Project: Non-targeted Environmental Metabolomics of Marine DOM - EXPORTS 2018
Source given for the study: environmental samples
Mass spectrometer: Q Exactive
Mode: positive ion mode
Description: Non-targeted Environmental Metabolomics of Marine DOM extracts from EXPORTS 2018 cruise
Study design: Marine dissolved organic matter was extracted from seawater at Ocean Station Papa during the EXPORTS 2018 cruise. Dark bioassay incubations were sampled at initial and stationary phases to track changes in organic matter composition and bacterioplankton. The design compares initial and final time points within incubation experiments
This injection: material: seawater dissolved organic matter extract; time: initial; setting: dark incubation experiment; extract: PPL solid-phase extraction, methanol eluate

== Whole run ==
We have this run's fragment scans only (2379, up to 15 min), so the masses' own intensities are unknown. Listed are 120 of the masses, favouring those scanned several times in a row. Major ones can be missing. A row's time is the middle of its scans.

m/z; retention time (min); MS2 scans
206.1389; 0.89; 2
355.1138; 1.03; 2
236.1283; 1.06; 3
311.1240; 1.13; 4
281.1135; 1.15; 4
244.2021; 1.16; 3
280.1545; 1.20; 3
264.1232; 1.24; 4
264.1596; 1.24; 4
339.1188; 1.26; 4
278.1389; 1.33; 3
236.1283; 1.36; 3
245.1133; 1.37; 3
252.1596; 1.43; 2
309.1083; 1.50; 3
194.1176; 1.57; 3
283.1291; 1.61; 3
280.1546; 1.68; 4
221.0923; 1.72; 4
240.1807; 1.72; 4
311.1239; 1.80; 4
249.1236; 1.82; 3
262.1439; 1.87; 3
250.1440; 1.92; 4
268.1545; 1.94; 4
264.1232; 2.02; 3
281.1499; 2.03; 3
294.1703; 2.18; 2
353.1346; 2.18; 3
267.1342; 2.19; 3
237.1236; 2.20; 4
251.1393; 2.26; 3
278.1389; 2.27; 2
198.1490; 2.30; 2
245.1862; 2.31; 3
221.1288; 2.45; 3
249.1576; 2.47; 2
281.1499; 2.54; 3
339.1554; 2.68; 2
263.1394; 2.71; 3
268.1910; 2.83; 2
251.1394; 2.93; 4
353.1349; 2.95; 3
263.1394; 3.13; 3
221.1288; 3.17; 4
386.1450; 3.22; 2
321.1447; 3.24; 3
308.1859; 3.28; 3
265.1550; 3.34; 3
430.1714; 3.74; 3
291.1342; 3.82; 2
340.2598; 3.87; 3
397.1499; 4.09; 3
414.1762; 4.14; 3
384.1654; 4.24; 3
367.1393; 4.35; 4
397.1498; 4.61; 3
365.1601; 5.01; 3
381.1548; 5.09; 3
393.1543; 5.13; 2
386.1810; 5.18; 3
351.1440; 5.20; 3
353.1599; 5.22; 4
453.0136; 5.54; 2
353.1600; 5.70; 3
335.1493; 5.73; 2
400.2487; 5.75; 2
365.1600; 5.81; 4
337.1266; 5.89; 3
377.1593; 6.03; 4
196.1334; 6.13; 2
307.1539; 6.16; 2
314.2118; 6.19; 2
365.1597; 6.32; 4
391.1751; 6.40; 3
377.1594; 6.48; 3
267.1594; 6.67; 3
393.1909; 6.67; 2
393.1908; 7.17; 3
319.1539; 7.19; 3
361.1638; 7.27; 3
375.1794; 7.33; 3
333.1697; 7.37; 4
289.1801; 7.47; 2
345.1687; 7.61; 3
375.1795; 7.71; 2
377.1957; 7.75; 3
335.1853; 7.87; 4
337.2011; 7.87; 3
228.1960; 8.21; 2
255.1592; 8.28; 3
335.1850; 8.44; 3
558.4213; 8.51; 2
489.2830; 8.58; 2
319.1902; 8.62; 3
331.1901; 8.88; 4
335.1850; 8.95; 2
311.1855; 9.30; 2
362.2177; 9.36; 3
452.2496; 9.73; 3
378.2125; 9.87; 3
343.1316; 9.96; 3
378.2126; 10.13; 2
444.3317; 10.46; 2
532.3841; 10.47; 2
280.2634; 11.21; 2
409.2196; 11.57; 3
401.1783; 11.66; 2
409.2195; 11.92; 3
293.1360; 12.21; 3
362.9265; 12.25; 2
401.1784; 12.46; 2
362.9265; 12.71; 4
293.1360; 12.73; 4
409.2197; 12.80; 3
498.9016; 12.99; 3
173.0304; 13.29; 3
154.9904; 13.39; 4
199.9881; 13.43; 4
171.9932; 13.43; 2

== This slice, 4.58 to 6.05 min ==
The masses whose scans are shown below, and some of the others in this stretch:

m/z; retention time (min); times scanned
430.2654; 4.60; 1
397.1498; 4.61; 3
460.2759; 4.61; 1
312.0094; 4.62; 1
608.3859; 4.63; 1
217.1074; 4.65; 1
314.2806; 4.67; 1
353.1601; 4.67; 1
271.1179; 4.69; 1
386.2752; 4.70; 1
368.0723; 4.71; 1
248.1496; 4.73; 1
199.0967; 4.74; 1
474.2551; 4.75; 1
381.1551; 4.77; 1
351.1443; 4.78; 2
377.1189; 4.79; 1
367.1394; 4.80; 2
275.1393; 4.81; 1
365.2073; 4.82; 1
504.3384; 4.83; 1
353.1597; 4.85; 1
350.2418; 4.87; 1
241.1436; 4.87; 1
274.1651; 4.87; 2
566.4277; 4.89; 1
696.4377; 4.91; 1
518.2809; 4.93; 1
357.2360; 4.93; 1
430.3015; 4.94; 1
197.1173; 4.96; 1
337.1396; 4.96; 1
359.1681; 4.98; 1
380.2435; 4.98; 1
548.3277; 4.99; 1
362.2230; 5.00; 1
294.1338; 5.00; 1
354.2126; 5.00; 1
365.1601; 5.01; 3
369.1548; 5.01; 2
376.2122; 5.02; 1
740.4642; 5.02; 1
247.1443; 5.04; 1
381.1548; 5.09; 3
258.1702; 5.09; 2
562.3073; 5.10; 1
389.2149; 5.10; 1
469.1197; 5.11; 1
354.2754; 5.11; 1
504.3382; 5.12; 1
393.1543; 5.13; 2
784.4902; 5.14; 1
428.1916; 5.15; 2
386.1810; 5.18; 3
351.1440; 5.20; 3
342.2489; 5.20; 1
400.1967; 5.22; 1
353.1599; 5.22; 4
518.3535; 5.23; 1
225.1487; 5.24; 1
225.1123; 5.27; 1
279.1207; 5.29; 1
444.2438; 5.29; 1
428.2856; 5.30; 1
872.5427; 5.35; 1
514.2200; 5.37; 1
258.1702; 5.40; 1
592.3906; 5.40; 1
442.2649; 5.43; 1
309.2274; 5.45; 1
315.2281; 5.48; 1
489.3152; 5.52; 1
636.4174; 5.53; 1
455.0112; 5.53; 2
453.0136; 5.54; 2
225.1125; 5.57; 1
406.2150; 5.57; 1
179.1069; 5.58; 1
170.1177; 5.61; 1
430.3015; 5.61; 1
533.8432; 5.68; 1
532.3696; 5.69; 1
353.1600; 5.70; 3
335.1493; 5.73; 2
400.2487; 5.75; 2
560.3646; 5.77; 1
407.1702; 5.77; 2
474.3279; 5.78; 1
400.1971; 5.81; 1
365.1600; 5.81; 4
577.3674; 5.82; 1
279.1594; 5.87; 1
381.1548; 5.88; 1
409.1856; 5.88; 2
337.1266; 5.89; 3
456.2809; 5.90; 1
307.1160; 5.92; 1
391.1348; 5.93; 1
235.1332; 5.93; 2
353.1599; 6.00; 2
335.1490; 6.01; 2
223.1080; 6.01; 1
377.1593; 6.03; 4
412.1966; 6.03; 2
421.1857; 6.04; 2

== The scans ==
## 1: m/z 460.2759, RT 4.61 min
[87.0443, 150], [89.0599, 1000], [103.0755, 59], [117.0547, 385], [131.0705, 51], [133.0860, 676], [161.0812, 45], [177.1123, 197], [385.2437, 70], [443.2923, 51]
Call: Likely COC(=O)COCCOCCOCCOCCOCCOCCOCCOCCO (C19H38O11, [M+NH4]+). Likely class: Carboxylic acids and derivatives.
Peaks:
- 87.0443 C4H7O2+
- 89.0599 C4H9O2+
- 103.0755 C5H11O2+
- 117.0547 C5H9O3+
- 131.0705 C6H11O3+
- 133.0860 C6H13O3+
- 161.0812 C7H13O4+
- 177.1123 C8H17O4+
- 385.2437 C17H37O9+
Ranked candidates for C19H38O11 [M+NH4]+:
- COC(=O)COCCOCCOCCOCCOCCOCCOCCOCCO (71%)
- O=C(O)CCOCCOCCOCCOCCOCCOCCOCCOCCO (5%)
- something else (24%)

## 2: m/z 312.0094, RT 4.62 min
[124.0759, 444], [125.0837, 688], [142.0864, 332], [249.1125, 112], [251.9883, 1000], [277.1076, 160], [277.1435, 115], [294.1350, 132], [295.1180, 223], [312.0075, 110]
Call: Neutral losses: C2H4O2 to 251.9883. Candidate ion formulas, none certain: C13H11ClNO4S+ 0.31. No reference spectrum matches.

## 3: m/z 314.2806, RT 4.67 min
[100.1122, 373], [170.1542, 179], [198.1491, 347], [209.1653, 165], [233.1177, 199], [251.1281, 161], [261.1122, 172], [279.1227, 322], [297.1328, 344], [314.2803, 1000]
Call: C17H36N3O2+; most likely C17H35N3O2 as [M+H]+. No structure assigned.

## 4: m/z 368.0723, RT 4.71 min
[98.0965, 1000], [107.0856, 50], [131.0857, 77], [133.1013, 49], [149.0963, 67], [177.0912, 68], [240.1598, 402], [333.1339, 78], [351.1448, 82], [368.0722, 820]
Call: By mass alone: 149.0963 C10H13O+, 131.0857 C10H11+, 107.0856 C8H11+, 98.0965 C6H12N+. No confident formula. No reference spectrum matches.

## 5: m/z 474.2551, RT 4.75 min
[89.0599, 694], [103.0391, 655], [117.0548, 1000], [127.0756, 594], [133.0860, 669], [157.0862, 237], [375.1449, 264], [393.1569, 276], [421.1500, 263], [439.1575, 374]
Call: [M+NH4]+ of C19H36O12; a weak lead is COC(=O)COCCOCCOCCOCCOCCOCCOCCOCC(=O)O or something close to it. Likely class: Carboxylic acids and derivatives.
Peaks:
- 89.0599 C4H9O2+
- 103.0391 C4H7O3+
- 117.0548 C5H9O3+
- 127.0756 C7H11O2+
- 133.0860 C6H13O3+
- 157.0862 C8H13O3+
Ranked candidates for C19H36O12 [M+NH4]+:
- COC(=O)COCCOCCOCCOCCOCCOCCOCCOCC(=O)O (20%)
- something else (80%)

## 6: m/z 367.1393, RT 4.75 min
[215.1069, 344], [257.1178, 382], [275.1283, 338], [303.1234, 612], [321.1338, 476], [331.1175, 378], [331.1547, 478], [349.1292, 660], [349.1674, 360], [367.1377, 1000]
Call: C18H23O8+; most likely C18H22O8 as [M+H]+. No structure assigned.
Peaks:
- 215.1069 C14H15O2+
- 257.1178 C16H17O3+
- 275.1283 C16H19O4+
- 303.1234 C17H19O5+
- 321.1338 C17H21O6+
- 331.1175 C18H19O6+
- 349.1292 C18H21O7+
- 367.1377 C18H23O8+ precursor

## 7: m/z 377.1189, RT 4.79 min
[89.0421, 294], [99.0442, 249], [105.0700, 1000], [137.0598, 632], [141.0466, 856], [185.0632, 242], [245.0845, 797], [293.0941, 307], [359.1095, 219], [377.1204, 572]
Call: By mass alone: 137.0598 C8H9O2+, 105.0700 C8H9+, 99.0442 C5H7O2+. No confident formula. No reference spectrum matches.

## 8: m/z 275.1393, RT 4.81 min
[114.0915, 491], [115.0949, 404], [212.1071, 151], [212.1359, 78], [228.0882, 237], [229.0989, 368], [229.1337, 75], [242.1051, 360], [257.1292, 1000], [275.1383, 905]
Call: C15H19N2O3+; most likely C15H18N2O3 as [M+H]+. No structure assigned.
Peaks:
- 114.0915 C6H12NO+
- 212.1071 C14H14NO+
- 229.1337 C14H17N2O+
- 242.1051 C14H14N2O2+•
- 257.1292 C15H17N2O2+
- 275.1383 C15H19N2O3+ precursor

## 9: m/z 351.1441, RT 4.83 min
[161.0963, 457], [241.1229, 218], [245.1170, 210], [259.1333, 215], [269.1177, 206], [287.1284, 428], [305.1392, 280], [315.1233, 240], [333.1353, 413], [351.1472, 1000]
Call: C18H23O7+; most likely C18H22O7 as [M+H]+. No structure assigned.
Peaks:
- 161.0963 C11H13O+
- 241.1229 C16H17O2+
- 245.1170 C15H17O3+
- 259.1333 C16H19O3+
- 269.1177 C17H17O3+
- 287.1284 C17H19O4+
- 305.1392 C17H21O5+
- 315.1233 C18H19O5+
- 351.1472 C18H23O7+ precursor

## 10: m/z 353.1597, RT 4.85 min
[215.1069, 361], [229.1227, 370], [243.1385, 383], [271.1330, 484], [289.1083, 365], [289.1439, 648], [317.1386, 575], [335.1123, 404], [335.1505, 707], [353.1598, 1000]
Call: C18H25O7+; most likely C18H24O7 as [M+H]+. No structure assigned.
Peaks:
- 215.1069 C14H15O2+
- 229.1227 C15H17O2+
- 243.1385 C16H19O2+
- 271.1330 C17H19O3+
- 289.1439 C17H21O4+
- 317.1386 C18H21O5+
- 353.1598 C18H25O7+ precursor
Ranked candidates for C18H24O7 [M+H]+:
- CC(O)C1OC(=O)CC2C1CC1OC(=O)C3(C)C(O)C4OC4C2(C)C13 (in silico) (12%)
- CC1C(=O)OC2CC34C5CC(C(C)(C)C)C3C(O)OC4(C(=O)O5)C21O (5%)
- CC(O)C1OC(=O)CC2C3(C)C(O)CCC4(C)C(=O)OC(C43)C3OC132 (in silico) (4%)
- C=C(C)C1C2OC(=O)C1C1(O)C3OC3C3(CCC(C)(O)O3)C1(C)C2O (4%)
- something else (75%)

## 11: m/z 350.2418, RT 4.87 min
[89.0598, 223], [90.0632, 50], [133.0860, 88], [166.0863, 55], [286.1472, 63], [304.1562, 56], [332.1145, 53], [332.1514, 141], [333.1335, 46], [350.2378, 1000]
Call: By mass alone: 133.0860 C6H13O3+, 89.0598 C4H9O2+. Often a marker: 133.0860 (polyethylene glycol unit), 89.0598 (polyethylene glycol unit); isomers are possible. No confident formula. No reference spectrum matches.

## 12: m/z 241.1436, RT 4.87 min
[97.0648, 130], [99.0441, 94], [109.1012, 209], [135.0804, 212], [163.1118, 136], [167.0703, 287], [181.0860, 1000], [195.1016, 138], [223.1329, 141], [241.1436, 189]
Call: C13H21O4+; most likely C13H20O4 as [M+H]+. No structure assigned.
Peaks:
- 97.0648 C6H9O+
- 99.0441 C5H7O2+
- 109.1012 C8H13+
- 135.0804 C9H11O+
- 163.1118 C11H15O+
- 167.0703 C9H11O3+
- 181.0860 C10H13O3+
- 195.1016 C11H15O3+
- 223.1329 C13H19O3+
- 241.1436 C13H21O4+ precursor

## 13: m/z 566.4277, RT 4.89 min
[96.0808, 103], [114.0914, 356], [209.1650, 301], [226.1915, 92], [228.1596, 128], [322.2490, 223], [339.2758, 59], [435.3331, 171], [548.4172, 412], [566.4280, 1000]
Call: [M+H]+ of C30H55N5O5; best candidate, uncertain: O=C1CCCCCNC(=O)CCCCCNC(=O)CCCCCNC(=O)CCCCCNC(=O)CCCCCN1.
Peaks:
- 96.0808 C6H10N+
- 114.0914 C6H12NO+
- 209.1650 C12H21N2O+
- 226.1915 C12H24N3O+
- 228.1596 C12H22NO3+
- 322.2490 C18H32N3O2+
- 339.2758 C18H35N4O2+
- 435.3331 C24H43N4O3+
- 548.4172 C30H54N5O4+
- 566.4280 C30H56N5O5+ precursor
Ranked candidates for C30H55N5O5 [M+H]+:
- O=C1CCCCCNC(=O)CCCCCNC(=O)CCCCCNC(=O)CCCCCNC(=O)CCCCCN1 (58%)
- something else (42%)

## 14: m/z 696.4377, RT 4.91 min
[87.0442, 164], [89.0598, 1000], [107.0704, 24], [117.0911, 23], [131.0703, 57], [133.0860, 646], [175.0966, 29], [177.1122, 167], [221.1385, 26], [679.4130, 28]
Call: Likely HO-PEG15-OH, OCCOCCOCCOCCOCCOCCOCCOCCOCCOCCOCCOCCOCCOCCOCCO (C30H62O16, [M+NH4]+). Likely class: Organooxygen compounds.
Peaks:
- 87.0442 C4H7O2+
- 89.0598 C4H9O2+
- 131.0703 C6H11O3+
- 133.0860 C6H13O3+
- 177.1122 C8H17O4+
Ranked candidates for C30H62O16 [M+NH4]+:
- HO-PEG15-OH, OCCOCCOCCOCCOCCOCCOCCOCCOCCOCCOCCOCCOCCOCCOCCO (89%)
- something else (11%)

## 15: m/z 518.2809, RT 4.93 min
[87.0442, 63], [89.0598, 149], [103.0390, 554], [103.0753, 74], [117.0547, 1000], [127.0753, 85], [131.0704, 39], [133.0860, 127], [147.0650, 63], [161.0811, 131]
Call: [M+NH4]+ of C21H40O13; best candidate, uncertain: COC(=O)COCCOCCOCCOCCOCCOCCOCCOCCOCC(=O)O. Likely class: Carboxylic acids and derivatives.
Peaks:
- 87.0442 C4H7O2+
- 89.0598 C4H9O2+
- 103.0390 C4H7O3+
- 103.0753 C5H11O2+
- 117.0547 C5H9O3+
- 127.0753 C7H11O2+
- 133.0860 C6H13O3+
- 147.0650 C6H11O4+
- 161.0811 C7H13O4+
Ranked candidates for C21H40O13 [M+NH4]+:
- COC(=O)COCCOCCOCCOCCOCCOCCOCCOCCOCC(=O)O (66%)
- something else (34%)

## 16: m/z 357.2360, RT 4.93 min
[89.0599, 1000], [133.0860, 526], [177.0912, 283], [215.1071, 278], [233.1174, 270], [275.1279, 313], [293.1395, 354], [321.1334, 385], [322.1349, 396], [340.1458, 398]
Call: By mass alone: 133.0860 C6H13O3+, 89.0599 C4H9O2+. Often a marker: 133.0860 (polyethylene glycol unit), 89.0599 (polyethylene glycol unit); isomers are possible. No confident formula. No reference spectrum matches.

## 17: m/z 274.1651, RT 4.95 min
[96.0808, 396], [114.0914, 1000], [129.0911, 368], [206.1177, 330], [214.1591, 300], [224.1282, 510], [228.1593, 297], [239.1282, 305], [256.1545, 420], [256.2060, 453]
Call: [M+H]+ of C13H23NO5; best candidate, uncertain: 6-[(6-methoxy-6-oxohexyl)amino]-6-oxohexanoic acid, COC(=O)CCCCCNC(=O)CCCCC(=O)O. Likely class: Fatty Acyls.
Peaks:
- 96.0808 C6H10N+
- 114.0914 C6H12NO+
- 129.0911 C7H13O2+
- 206.1177 C12H16NO2+
- 224.1282 C12H18NO3+
- 228.1593 C12H22NO3+
- 239.1282 C13H19O4+
- 256.1545 C13H22NO4+
Ranked candidates for C13H23NO5 [M+H]+:
- 6-[(6-methoxy-6-oxohexyl)amino]-6-oxohexanoic acid, COC(=O)CCCCCNC(=O)CCCCC(=O)O (60%)
- something else (40%)

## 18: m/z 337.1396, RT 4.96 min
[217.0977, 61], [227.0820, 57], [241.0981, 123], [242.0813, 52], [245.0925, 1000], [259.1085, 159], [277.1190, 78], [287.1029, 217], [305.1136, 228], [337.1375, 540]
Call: Neutral losses: CH4O to 305.1136. Candidate ion formulas, none certain: C16H21N2O6+ 0.68. The first would be C16H20N2O6 as [M+H]+. Assuming C16H21N2O6+: fragments: 305.1136 C15H17N2O5+, 287.1029 C15H15N2O4+, 277.1190 C14H17N2O4+, 259.1085 C14H15N2O3+, 245.0925 C13H13N2O3+, 242.0813 C14H12NO3+, 241.0981 C14H13N2O2+, 227.0820 C13H11N2O2+, 217.0977 C12H13N2O2+. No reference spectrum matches.

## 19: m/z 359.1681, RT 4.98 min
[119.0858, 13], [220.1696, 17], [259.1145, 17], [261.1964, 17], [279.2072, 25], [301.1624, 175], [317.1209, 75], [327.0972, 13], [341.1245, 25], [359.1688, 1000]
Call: Ion formula probably C15H28NaO8+.
Peaks:
- 119.0858 C9H11+
- 259.1145 C10H20NaO6+
- 301.1624 C13H26NaO6+
- 317.1209 C12H22NaO8+
- 359.1688 C15H28NaO8+ precursor

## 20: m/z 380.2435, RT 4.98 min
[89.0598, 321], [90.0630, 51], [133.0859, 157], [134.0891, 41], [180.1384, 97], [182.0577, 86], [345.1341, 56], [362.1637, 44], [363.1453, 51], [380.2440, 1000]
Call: C21H34NO5+; most likely C21H33NO5 as [M+H]+. No structure assigned.
Peaks:
- 180.1384 C11H18NO+
- 182.0577 C9H10O4+•
- 380.2440 C21H34NO5+ precursor

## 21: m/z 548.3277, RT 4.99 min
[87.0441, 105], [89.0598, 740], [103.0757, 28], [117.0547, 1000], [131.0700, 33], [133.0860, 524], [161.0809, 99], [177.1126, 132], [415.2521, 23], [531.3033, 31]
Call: Likely COC(=O)COCCOCCOCCOCCOCCOCCOCCOCCOCCOCCO (C23H46O13, [M+NH4]+). Likely class: Carboxylic acids and derivatives.
Peaks:
- 87.0441 C4H7O2+
- 89.0598 C4H9O2+
- 117.0547 C5H9O3+
- 133.0860 C6H13O3+
- 161.0809 C7H13O4+
- 177.1126 C8H17O4+
Ranked candidates for C23H46O13 [M+NH4]+:
- COC(=O)COCCOCCOCCOCCOCCOCCOCCOCCOCCOCCO (72%)
- O=C(O)CCOCCOCCOCCOCCOCCOCCOCCOCCOCCOCCO (4%)
- something else (24%)

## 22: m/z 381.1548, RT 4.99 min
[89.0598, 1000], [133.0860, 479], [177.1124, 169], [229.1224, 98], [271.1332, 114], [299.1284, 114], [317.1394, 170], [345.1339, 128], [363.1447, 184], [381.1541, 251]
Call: C19H25O8+; most likely C19H24O8 as [M+H]+. No structure assigned.
Peaks:
- 89.0598 C4H9O2+
- 133.0860 C6H13O3+
- 177.1124 C8H17O4+
- 229.1224 C15H17O2+
- 271.1332 C17H19O3+
- 299.1284 C18H19O4+
- 317.1394 C18H21O5+
- 345.1339 C19H21O6+
- 363.1447 C19H23O7+
- 381.1541 C19H25O8+ precursor

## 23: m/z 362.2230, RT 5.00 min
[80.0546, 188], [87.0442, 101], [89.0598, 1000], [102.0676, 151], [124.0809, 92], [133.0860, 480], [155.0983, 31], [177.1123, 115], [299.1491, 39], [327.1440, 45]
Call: By mass alone: 133.0860 C6H13O3+, 89.0598 C4H9O2+, 87.0442 C4H7O2+. Often a marker: 133.0860 (polyethylene glycol unit), 89.0598 (polyethylene glycol unit); isomers are possible. No confident formula. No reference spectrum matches.

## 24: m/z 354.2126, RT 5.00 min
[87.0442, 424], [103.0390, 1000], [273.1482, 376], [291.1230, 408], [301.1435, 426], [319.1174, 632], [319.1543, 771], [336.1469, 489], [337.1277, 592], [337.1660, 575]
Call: Ion formula probably C15H32NO8+. Much of the strong signal is not assigned to this ion.

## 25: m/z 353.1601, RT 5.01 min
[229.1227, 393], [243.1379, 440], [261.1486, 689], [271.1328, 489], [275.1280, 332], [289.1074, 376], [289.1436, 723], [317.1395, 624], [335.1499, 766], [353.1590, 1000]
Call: C18H25O7+; most likely C18H24O7 as [M+H]+. No structure assigned.
Peaks:
- 229.1227 C15H17O2+
- 243.1379 C16H19O2+
- 261.1486 C16H21O3+
- 271.1328 C17H19O3+
- 275.1280 C16H19O4+
- 289.1074 C16H17O5+
- 289.1436 C17H21O4+
- 317.1395 C18H21O5+
- 335.1499 C18H23O6+
- 353.1590 C18H25O7+ precursor
Ranked candidates for C18H24O7 [M+H]+:
- CC(O)C1OC(=O)CC2C1CC1OC(=O)C3(C)C(O)C4OC4C2(C)C13 (in silico) (7%)
- CC(O)c1oc(=O)cc2c1CC1OCC3(C)C(O)C(O)C(O)C2(C)C13 (in silico) (3%)
- something else (90%)

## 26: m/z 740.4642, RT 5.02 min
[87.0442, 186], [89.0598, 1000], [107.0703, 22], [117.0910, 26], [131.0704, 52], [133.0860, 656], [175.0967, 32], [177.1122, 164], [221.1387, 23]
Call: Likely HO-PEG16-OH, OCCOCCOCCOCCOCCOCCOCCOCCOCCOCCOCCOCCOCCOCCOCCOCCO (C32H66O17, [M+NH4]+). Likely class: Organooxygen compounds.
Peaks:
- 87.0442 C4H7O2+
- 89.0598 C4H9O2+
- 131.0704 C6H11O3+
- 133.0860 C6H13O3+
- 177.1122 C8H17O4+
Ranked candidates for C32H66O17 [M+NH4]+:
- HO-PEG16-OH, OCCOCCOCCOCCOCCOCCOCCOCCOCCOCCOCCOCCOCCOCCOCCOCCO (84%)
- something else (16%)

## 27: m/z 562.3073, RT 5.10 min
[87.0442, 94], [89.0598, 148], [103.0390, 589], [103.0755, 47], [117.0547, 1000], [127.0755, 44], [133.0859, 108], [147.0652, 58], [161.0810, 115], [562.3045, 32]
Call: [M+NH4]+ of C23H44O14; best candidate, uncertain: COC(=O)COCCOCCOCCOCCOCCOCCOCCOCCOCCOCC(=O)O. Likely class: Carboxylic acids and derivatives.
Peaks:
- 87.0442 C4H7O2+
- 89.0598 C4H9O2+
- 103.0390 C4H7O3+
- 103.0755 C5H11O2+
- 117.0547 C5H9O3+
- 127.0755 C7H11O2+
- 133.0859 C6H13O3+
- 147.0652 C6H11O4+
- 161.0810 C7H13O4+
- 562.3045 C23H48NO14+ precursor
Ranked candidates for C23H44O14 [M+NH4]+:
- COC(=O)COCCOCCOCCOCCOCCOCCOCCOCCOCCOCC(=O)O (63%)
- something else (37%)

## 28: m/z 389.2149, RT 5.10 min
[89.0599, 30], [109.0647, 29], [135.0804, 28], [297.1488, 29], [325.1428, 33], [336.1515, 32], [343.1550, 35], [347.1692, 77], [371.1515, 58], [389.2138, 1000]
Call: C17H34NaO8+; most likely C17H34O8 as [M+Na]+. No structure assigned. Likely class: Organooxygen compounds. Another ion of the same compound would help confirm this.
Peaks:
- 89.0599 C4H9O2+
- 109.0647 C7H9O+
- 135.0804 C9H11O+
- 389.2138 C17H34NaO8+ precursor

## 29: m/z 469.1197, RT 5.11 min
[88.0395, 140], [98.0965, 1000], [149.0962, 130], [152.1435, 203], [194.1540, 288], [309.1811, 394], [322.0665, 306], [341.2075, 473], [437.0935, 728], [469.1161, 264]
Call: Neutral losses: CH4O to 437.0935. By mass alone: 152.1435 C10H18N+, 149.0962 C10H13O+, 98.0965 C6H12N+, 88.0395 C3H6NO2+. No confident formula. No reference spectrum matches.

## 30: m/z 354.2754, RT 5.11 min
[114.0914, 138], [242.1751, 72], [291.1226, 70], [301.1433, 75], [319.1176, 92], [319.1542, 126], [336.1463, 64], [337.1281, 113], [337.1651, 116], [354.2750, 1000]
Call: By mass alone: 114.0914 C6H12NO+. No confident formula. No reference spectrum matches.

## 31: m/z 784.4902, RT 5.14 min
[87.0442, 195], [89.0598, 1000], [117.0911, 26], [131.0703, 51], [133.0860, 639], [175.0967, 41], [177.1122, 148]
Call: Likely HO-PEG17-OH, OCCOCCOCCOCCOCCOCCOCCOCCOCCOCCOCCOCCOCCOCCOCCOCCOCCO (C34H70O18, [M+NH4]+). Likely class: Organooxygen compounds.
Peaks:
- 87.0442 C4H7O2+
- 89.0598 C4H9O2+
- 131.0703 C6H11O3+
- 133.0860 C6H13O3+
- 175.0967 C8H15O4+
- 177.1122 C8H17O4+
Ranked candidates for C34H70O18 [M+NH4]+:
- HO-PEG17-OH, OCCOCCOCCOCCOCCOCCOCCOCCOCCOCCOCCOCCOCCOCCOCCOCCOCCO (87%)
- something else (13%)

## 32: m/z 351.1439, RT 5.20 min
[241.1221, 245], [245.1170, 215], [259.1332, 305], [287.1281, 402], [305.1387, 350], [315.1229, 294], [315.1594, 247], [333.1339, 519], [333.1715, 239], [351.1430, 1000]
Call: C18H23O7+; most likely C18H22O7 as [M+H]+. No structure assigned.
Peaks:
- 241.1221 C16H17O2+
- 245.1170 C15H17O3+
- 259.1332 C16H19O3+
- 287.1281 C17H19O4+
- 305.1387 C17H21O5+
- 315.1229 C18H19O5+
- 333.1339 C18H21O6+
- 351.1430 C18H23O7+ precursor

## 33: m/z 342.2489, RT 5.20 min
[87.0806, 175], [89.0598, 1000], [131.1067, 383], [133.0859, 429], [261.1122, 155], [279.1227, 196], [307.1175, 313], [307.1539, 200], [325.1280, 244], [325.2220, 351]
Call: Ion formula probably C15H36NO7+.
Peaks:
- 87.0806 C5H11O+
- 89.0598 C4H9O2+
- 131.1067 C7H15O2+
- 133.0859 C6H13O3+
- 325.2220 C15H33O7+

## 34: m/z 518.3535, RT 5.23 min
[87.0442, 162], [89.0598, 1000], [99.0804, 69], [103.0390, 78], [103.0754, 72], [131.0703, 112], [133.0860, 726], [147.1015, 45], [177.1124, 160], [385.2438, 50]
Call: C23H52NO11+; most likely C23H48O11 as [M+NH4]+. No structure assigned. Likely class: Organooxygen compounds. A better scan would help confirm this.
Peaks:
- 87.0442 C4H7O2+
- 89.0598 C4H9O2+
- 99.0804 C6H11O+
- 103.0390 C4H7O3+
- 103.0754 C5H11O2+
- 131.0703 C6H11O3+
- 133.0860 C6H13O3+
- 147.1015 C7H15O3+
- 177.1124 C8H17O4+
- 385.2438 C17H37O9+

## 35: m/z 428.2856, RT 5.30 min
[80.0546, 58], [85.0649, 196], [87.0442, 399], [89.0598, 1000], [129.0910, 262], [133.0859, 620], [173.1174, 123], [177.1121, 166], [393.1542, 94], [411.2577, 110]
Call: [M+NH4]+ of C19H38O9; a weak lead is C=CCOCCOCCOCCOCCOCCOCCOCCOCCO or something close to it. Likely class: Organooxygen compounds.
Peaks:
- 85.0649 C5H9O+
- 87.0442 C4H7O2+
- 89.0598 C4H9O2+
- 129.0910 C7H13O2+
- 133.0859 C6H13O3+
- 173.1174 C9H17O3+
- 177.1121 C8H17O4+
Ranked candidates for C19H38O9 [M+NH4]+:
- C=CCOCCOCCOCCOCCOCCOCCOCCOCCO (33%)
- C=C(C)OCCOCCOCCOCCOCCOCCOCCOCCO (5%)
- something else (62%)

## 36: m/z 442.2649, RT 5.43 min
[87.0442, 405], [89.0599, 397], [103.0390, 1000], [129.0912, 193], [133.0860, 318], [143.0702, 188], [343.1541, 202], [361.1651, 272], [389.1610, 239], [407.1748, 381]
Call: [M+NH4]+ of C19H36O10; a weak lead is C=CCOCCOCCOCCOCCOCCOCCOCCOCC(=O)O or something close to it.
Peaks:
- 87.0442 C4H7O2+
- 89.0599 C4H9O2+
- 103.0390 C4H7O3+
- 129.0912 C7H13O2+
- 133.0860 C6H13O3+
- 143.0702 C7H11O3+
Ranked candidates for C19H36O10 [M+NH4]+:
- C=CCOCCOCCOCCOCCOCCOCCOCCOCC(=O)O (23%)
- something else (77%)

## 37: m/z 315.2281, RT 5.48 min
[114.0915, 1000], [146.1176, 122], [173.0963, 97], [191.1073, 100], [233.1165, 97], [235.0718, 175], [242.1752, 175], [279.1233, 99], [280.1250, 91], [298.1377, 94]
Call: Ion formula probably C16H31N2O4+.
Peaks:
- 114.0915 C6H12NO+
- 146.1176 C7H16NO2+
- 173.0963 C12H13O+
- 242.1752 C13H24NO3+

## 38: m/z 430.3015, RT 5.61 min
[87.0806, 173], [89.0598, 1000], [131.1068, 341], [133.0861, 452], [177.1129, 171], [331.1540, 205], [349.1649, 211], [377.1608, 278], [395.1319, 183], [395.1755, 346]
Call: By mass alone: 133.0861 C6H13O3+, 131.1068 C7H15O2+, 89.0598 C4H9O2+, 87.0806 C5H11O+. Often a marker: 133.0861 (polyethylene glycol unit), 89.0598 (polyethylene glycol unit); isomers are possible. No confident formula. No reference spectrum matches.

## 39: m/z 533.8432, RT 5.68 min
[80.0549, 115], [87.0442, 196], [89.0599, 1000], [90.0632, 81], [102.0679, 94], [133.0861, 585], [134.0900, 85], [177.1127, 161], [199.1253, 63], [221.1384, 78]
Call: By mass alone: 133.0861 C6H13O3+, 89.0599 C4H9O2+, 87.0442 C4H7O2+. Often a marker: 133.0861 (polyethylene glycol unit), 89.0599 (polyethylene glycol unit); isomers are possible. No confident formula. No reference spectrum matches.

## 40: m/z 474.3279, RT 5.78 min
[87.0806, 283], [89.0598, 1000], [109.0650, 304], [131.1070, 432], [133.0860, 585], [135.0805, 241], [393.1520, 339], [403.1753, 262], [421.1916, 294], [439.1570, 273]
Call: Ion formula probably C21H48NO10+. Another ion of the same compound would help confirm this.
Peaks:
- 87.0806 C5H11O+
- 89.0598 C4H9O2+
- 109.0650 C7H9O+
- 131.1070 C7H15O2+
- 133.0860 C6H13O3+
- 135.0805 C9H11O+

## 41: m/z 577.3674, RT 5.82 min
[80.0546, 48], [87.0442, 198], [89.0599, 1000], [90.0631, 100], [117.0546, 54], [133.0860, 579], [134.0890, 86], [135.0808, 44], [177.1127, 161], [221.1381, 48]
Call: By mass alone: 133.0860 C6H13O3+, 117.0546 C5H9O3+, 89.0599 C4H9O2+, 87.0442 C4H7O2+. Often a marker: 133.0860 (polyethylene glycol unit), 89.0599 (polyethylene glycol unit); isomers are possible. No confident formula. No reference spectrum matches.

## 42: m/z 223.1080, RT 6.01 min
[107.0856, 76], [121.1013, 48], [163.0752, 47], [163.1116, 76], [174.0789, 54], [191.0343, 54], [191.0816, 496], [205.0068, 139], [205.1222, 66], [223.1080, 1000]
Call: Neutral losses: CH4O to 191.0816. By mass alone: 121.1013 C9H13+, 107.0856 C8H11+. Candidate ion formulas, none certain: C11H15N2O3+ 0.20. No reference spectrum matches.

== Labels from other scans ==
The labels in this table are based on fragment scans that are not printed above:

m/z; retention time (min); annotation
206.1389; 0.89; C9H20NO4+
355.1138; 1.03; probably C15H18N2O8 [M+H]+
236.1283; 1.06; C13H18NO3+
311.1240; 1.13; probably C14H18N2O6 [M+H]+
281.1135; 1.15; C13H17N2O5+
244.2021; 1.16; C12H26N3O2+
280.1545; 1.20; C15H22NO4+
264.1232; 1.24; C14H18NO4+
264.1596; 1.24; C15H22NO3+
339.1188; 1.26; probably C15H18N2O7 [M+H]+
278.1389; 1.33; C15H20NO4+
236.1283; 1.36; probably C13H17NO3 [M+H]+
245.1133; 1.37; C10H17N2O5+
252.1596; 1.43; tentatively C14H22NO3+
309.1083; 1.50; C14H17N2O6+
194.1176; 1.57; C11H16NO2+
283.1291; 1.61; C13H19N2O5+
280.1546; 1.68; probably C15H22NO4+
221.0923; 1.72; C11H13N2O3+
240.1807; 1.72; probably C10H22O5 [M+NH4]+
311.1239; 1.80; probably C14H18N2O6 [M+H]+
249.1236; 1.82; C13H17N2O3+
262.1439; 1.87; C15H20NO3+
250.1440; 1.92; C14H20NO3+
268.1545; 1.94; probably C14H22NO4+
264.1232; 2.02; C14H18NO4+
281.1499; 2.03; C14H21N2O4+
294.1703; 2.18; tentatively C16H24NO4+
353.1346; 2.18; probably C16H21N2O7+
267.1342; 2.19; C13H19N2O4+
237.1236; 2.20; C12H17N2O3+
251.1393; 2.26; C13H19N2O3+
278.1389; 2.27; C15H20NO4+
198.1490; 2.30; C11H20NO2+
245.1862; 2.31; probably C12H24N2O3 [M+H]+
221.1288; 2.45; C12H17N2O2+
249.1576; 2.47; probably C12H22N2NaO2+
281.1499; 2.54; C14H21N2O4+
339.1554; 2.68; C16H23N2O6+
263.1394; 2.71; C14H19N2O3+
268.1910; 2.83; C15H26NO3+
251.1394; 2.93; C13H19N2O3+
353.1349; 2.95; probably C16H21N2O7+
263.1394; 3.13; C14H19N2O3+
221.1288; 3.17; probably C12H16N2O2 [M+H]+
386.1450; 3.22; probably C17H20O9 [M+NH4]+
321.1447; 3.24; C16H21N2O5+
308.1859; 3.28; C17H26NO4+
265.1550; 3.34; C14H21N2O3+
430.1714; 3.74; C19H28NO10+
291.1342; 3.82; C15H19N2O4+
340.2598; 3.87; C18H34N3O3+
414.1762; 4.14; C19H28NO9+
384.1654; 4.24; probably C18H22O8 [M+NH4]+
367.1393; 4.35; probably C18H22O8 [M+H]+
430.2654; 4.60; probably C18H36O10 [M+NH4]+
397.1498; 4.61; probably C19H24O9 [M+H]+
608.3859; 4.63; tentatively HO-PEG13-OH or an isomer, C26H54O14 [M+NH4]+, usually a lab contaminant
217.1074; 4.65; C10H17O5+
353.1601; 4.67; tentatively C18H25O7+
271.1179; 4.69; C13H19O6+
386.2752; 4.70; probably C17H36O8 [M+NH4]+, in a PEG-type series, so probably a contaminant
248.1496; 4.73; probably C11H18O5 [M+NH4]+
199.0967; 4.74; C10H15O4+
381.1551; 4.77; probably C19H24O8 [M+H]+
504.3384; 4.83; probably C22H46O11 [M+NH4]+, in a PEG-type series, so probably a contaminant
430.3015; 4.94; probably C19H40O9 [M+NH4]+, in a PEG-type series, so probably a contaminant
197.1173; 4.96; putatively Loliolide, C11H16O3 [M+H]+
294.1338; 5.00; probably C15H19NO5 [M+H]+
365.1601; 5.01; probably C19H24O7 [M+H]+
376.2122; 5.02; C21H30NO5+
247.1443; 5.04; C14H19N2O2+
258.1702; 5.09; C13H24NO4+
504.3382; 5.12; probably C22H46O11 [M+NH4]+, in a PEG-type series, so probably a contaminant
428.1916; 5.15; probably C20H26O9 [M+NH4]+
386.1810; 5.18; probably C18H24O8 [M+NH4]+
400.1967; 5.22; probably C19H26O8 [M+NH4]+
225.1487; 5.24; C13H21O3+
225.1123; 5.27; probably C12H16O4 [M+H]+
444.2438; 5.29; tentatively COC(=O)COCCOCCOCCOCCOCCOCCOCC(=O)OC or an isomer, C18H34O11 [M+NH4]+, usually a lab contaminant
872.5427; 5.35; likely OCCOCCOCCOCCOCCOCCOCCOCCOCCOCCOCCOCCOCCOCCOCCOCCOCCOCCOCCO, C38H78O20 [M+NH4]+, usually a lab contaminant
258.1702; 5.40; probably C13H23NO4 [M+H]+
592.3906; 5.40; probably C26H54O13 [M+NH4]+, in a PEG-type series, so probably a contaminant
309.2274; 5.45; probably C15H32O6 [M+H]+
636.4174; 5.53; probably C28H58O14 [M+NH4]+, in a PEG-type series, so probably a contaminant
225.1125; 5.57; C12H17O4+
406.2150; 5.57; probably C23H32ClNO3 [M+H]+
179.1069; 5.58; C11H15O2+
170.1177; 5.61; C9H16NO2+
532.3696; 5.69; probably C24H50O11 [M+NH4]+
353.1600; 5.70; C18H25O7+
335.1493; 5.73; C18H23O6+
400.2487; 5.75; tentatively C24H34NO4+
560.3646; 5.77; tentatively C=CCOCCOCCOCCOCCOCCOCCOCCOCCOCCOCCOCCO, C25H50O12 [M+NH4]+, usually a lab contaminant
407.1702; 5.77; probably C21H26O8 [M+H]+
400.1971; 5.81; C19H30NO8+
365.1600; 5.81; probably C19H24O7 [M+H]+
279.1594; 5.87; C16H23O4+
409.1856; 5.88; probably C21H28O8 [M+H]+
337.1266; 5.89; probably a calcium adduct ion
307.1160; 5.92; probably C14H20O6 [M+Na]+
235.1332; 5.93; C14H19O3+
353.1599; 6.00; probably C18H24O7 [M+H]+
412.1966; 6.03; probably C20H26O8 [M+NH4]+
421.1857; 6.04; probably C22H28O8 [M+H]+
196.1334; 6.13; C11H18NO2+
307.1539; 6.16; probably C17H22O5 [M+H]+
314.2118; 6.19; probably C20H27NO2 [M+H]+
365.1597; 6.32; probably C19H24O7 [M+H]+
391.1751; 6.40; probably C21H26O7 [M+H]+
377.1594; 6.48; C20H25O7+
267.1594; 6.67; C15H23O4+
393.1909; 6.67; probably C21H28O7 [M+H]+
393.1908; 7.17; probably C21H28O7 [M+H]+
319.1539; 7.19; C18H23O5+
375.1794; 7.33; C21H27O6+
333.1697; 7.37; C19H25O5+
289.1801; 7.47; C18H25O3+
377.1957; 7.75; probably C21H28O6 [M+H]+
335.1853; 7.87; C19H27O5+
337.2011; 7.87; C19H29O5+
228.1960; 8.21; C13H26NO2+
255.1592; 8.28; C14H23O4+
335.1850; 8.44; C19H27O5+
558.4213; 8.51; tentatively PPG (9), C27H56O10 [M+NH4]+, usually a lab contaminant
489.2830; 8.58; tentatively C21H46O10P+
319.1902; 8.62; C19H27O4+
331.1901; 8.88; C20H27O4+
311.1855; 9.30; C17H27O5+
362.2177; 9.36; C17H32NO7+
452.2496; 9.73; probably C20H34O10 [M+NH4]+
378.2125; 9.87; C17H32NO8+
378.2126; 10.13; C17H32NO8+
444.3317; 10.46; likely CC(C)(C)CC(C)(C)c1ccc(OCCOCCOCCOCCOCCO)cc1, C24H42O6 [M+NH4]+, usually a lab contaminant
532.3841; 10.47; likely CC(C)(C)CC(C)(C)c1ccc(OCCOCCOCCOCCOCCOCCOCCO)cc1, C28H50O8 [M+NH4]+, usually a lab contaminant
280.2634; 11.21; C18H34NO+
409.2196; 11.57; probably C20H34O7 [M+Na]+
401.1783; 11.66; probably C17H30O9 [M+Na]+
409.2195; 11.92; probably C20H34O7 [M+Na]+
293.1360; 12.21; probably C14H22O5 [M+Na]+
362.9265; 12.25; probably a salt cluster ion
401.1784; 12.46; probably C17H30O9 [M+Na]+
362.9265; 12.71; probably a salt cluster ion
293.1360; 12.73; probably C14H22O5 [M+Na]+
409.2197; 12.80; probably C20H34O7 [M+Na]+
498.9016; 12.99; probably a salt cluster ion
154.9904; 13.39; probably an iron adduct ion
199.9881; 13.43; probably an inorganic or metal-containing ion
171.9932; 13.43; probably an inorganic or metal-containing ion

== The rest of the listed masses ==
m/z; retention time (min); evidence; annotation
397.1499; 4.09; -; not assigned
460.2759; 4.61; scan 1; likely COC(=O)COCCOCCOCCOCCOCCOCCOCCOCCO, C19H38O11 [M+NH4]+, usually a lab contaminant
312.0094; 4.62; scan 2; not assigned
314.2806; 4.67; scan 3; probably C17H35N3O2 [M+H]+
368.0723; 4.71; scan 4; not assigned
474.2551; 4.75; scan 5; tentatively COC(=O)COCCOCCOCCOCCOCCOCCOCCOCC(=O)O or an isomer, C19H36O12 [M+NH4]+, usually a lab contaminant
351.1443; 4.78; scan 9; probably C18H22O7 [M+H]+
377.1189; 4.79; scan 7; not assigned
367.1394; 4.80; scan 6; probably C18H22O8 [M+H]+
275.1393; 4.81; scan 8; probably C15H18N2O3 [M+H]+
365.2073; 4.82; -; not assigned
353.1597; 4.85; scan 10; probably C18H24O7 [M+H]+
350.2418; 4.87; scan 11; not assigned
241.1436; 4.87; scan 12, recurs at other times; probably C13H20O4 [M+H]+ (perhaps background, or a peak's tail)
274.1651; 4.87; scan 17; tentatively 6-[(6-methoxy-6-oxohexyl)amino]-6-oxohexanoic acid, C13H23NO5 [M+H]+, usually a lab contaminant
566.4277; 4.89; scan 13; tentatively O=C1CCCCCNC(=O)CCCCCNC(=O)CCCCCNC(=O)CCCCCNC(=O)CCCCCN1, C30H55N5O5 [M+H]+, usually a lab contaminant
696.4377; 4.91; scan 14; likely HO-PEG15-OH, C30H62O16 [M+NH4]+, usually a lab contaminant
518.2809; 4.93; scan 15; tentatively COC(=O)COCCOCCOCCOCCOCCOCCOCCOCCOCC(=O)O, C21H40O13 [M+NH4]+, usually a lab contaminant
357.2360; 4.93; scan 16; not assigned
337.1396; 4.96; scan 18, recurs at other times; not assigned (perhaps background, or a peak's tail)
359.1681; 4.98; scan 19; tentatively C15H28NaO8+
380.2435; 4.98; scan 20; probably C21H33NO5 [M+H]+
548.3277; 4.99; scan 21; likely COC(=O)COCCOCCOCCOCCOCCOCCOCCOCCOCCOCCO, C23H46O13 [M+NH4]+, usually a lab contaminant
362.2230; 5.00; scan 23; not assigned
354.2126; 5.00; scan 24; tentatively C15H32NO8+ (the spectrum may be mixed)
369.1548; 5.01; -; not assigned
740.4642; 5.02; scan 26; likely HO-PEG16-OH, C32H66O17 [M+NH4]+, usually a lab contaminant
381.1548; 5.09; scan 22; probably C19H24O8 [M+H]+
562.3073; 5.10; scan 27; tentatively COC(=O)COCCOCCOCCOCCOCCOCCOCCOCCOCCOCC(=O)O, C23H44O14 [M+NH4]+, usually a lab contaminant
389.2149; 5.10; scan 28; probably C17H34O8 [M+Na]+
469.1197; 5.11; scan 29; not assigned
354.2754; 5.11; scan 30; not assigned
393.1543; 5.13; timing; probably [M+H-H2O]+ of the molecule that gives 428.1916 (C20H26O9)
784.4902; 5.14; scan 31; likely HO-PEG17-OH, C34H70O18 [M+NH4]+, usually a lab contaminant
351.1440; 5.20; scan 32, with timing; probably [M+H-H2O]+ of the molecule that gives 386.1810 (C18H24O8)
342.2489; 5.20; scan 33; tentatively C15H36NO7+, in a PEG-type series, so probably a contaminant
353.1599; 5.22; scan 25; probably C18H24O7 [M+H]+
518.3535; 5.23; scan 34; probably C23H48O11 [M+NH4]+, in a PEG-type series, so probably a contaminant
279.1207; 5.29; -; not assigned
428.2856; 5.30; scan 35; tentatively C=CCOCCOCCOCCOCCOCCOCCOCCOCCO or an isomer, C19H38O9 [M+NH4]+, usually a lab contaminant
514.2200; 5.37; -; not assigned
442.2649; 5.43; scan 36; tentatively C=CCOCCOCCOCCOCCOCCOCCOCCOCC(=O)O or an isomer, C19H36O10 [M+NH4]+, usually a lab contaminant
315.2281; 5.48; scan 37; tentatively C16H31N2O4+
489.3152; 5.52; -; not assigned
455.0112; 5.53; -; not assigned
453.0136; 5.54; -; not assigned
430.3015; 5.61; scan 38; not assigned
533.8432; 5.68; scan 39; not assigned
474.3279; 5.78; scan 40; tentatively C21H48NO10+
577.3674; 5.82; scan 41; not assigned
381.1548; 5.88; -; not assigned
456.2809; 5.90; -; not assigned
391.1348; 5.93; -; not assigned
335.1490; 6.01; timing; probably [M+H-H2O]+ of the molecule that gives 353.1599 (C18H24O7)
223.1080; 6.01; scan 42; not assigned
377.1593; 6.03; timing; probably [M+H-H2O]+ of the molecule that gives 412.1966 (C20H26O8)
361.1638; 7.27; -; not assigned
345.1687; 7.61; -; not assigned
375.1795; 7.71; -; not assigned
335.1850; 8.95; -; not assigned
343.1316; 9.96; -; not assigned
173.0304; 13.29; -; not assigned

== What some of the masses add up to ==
- At 5.15 min, 2 masses probably come from one molecule, C20H26O9: 428.1916 [M+NH4]+ and 393.1543 [M+H-H2O]+.
- At 5.18 min, 2 masses probably come from one molecule, C18H24O8: 386.1810 [M+NH4]+ and 351.1440 [M+H-H2O]+.
- At 6.00 min, 2 masses probably come from one molecule, C18H24O7: 353.1599 [M+H]+ and 335.1490 [M+H-H2O]+.
- At 6.03 min, 2 masses probably come from one molecule, C20H26O8: 412.1966 [M+NH4]+ and 377.1593 [M+H-H2O]+.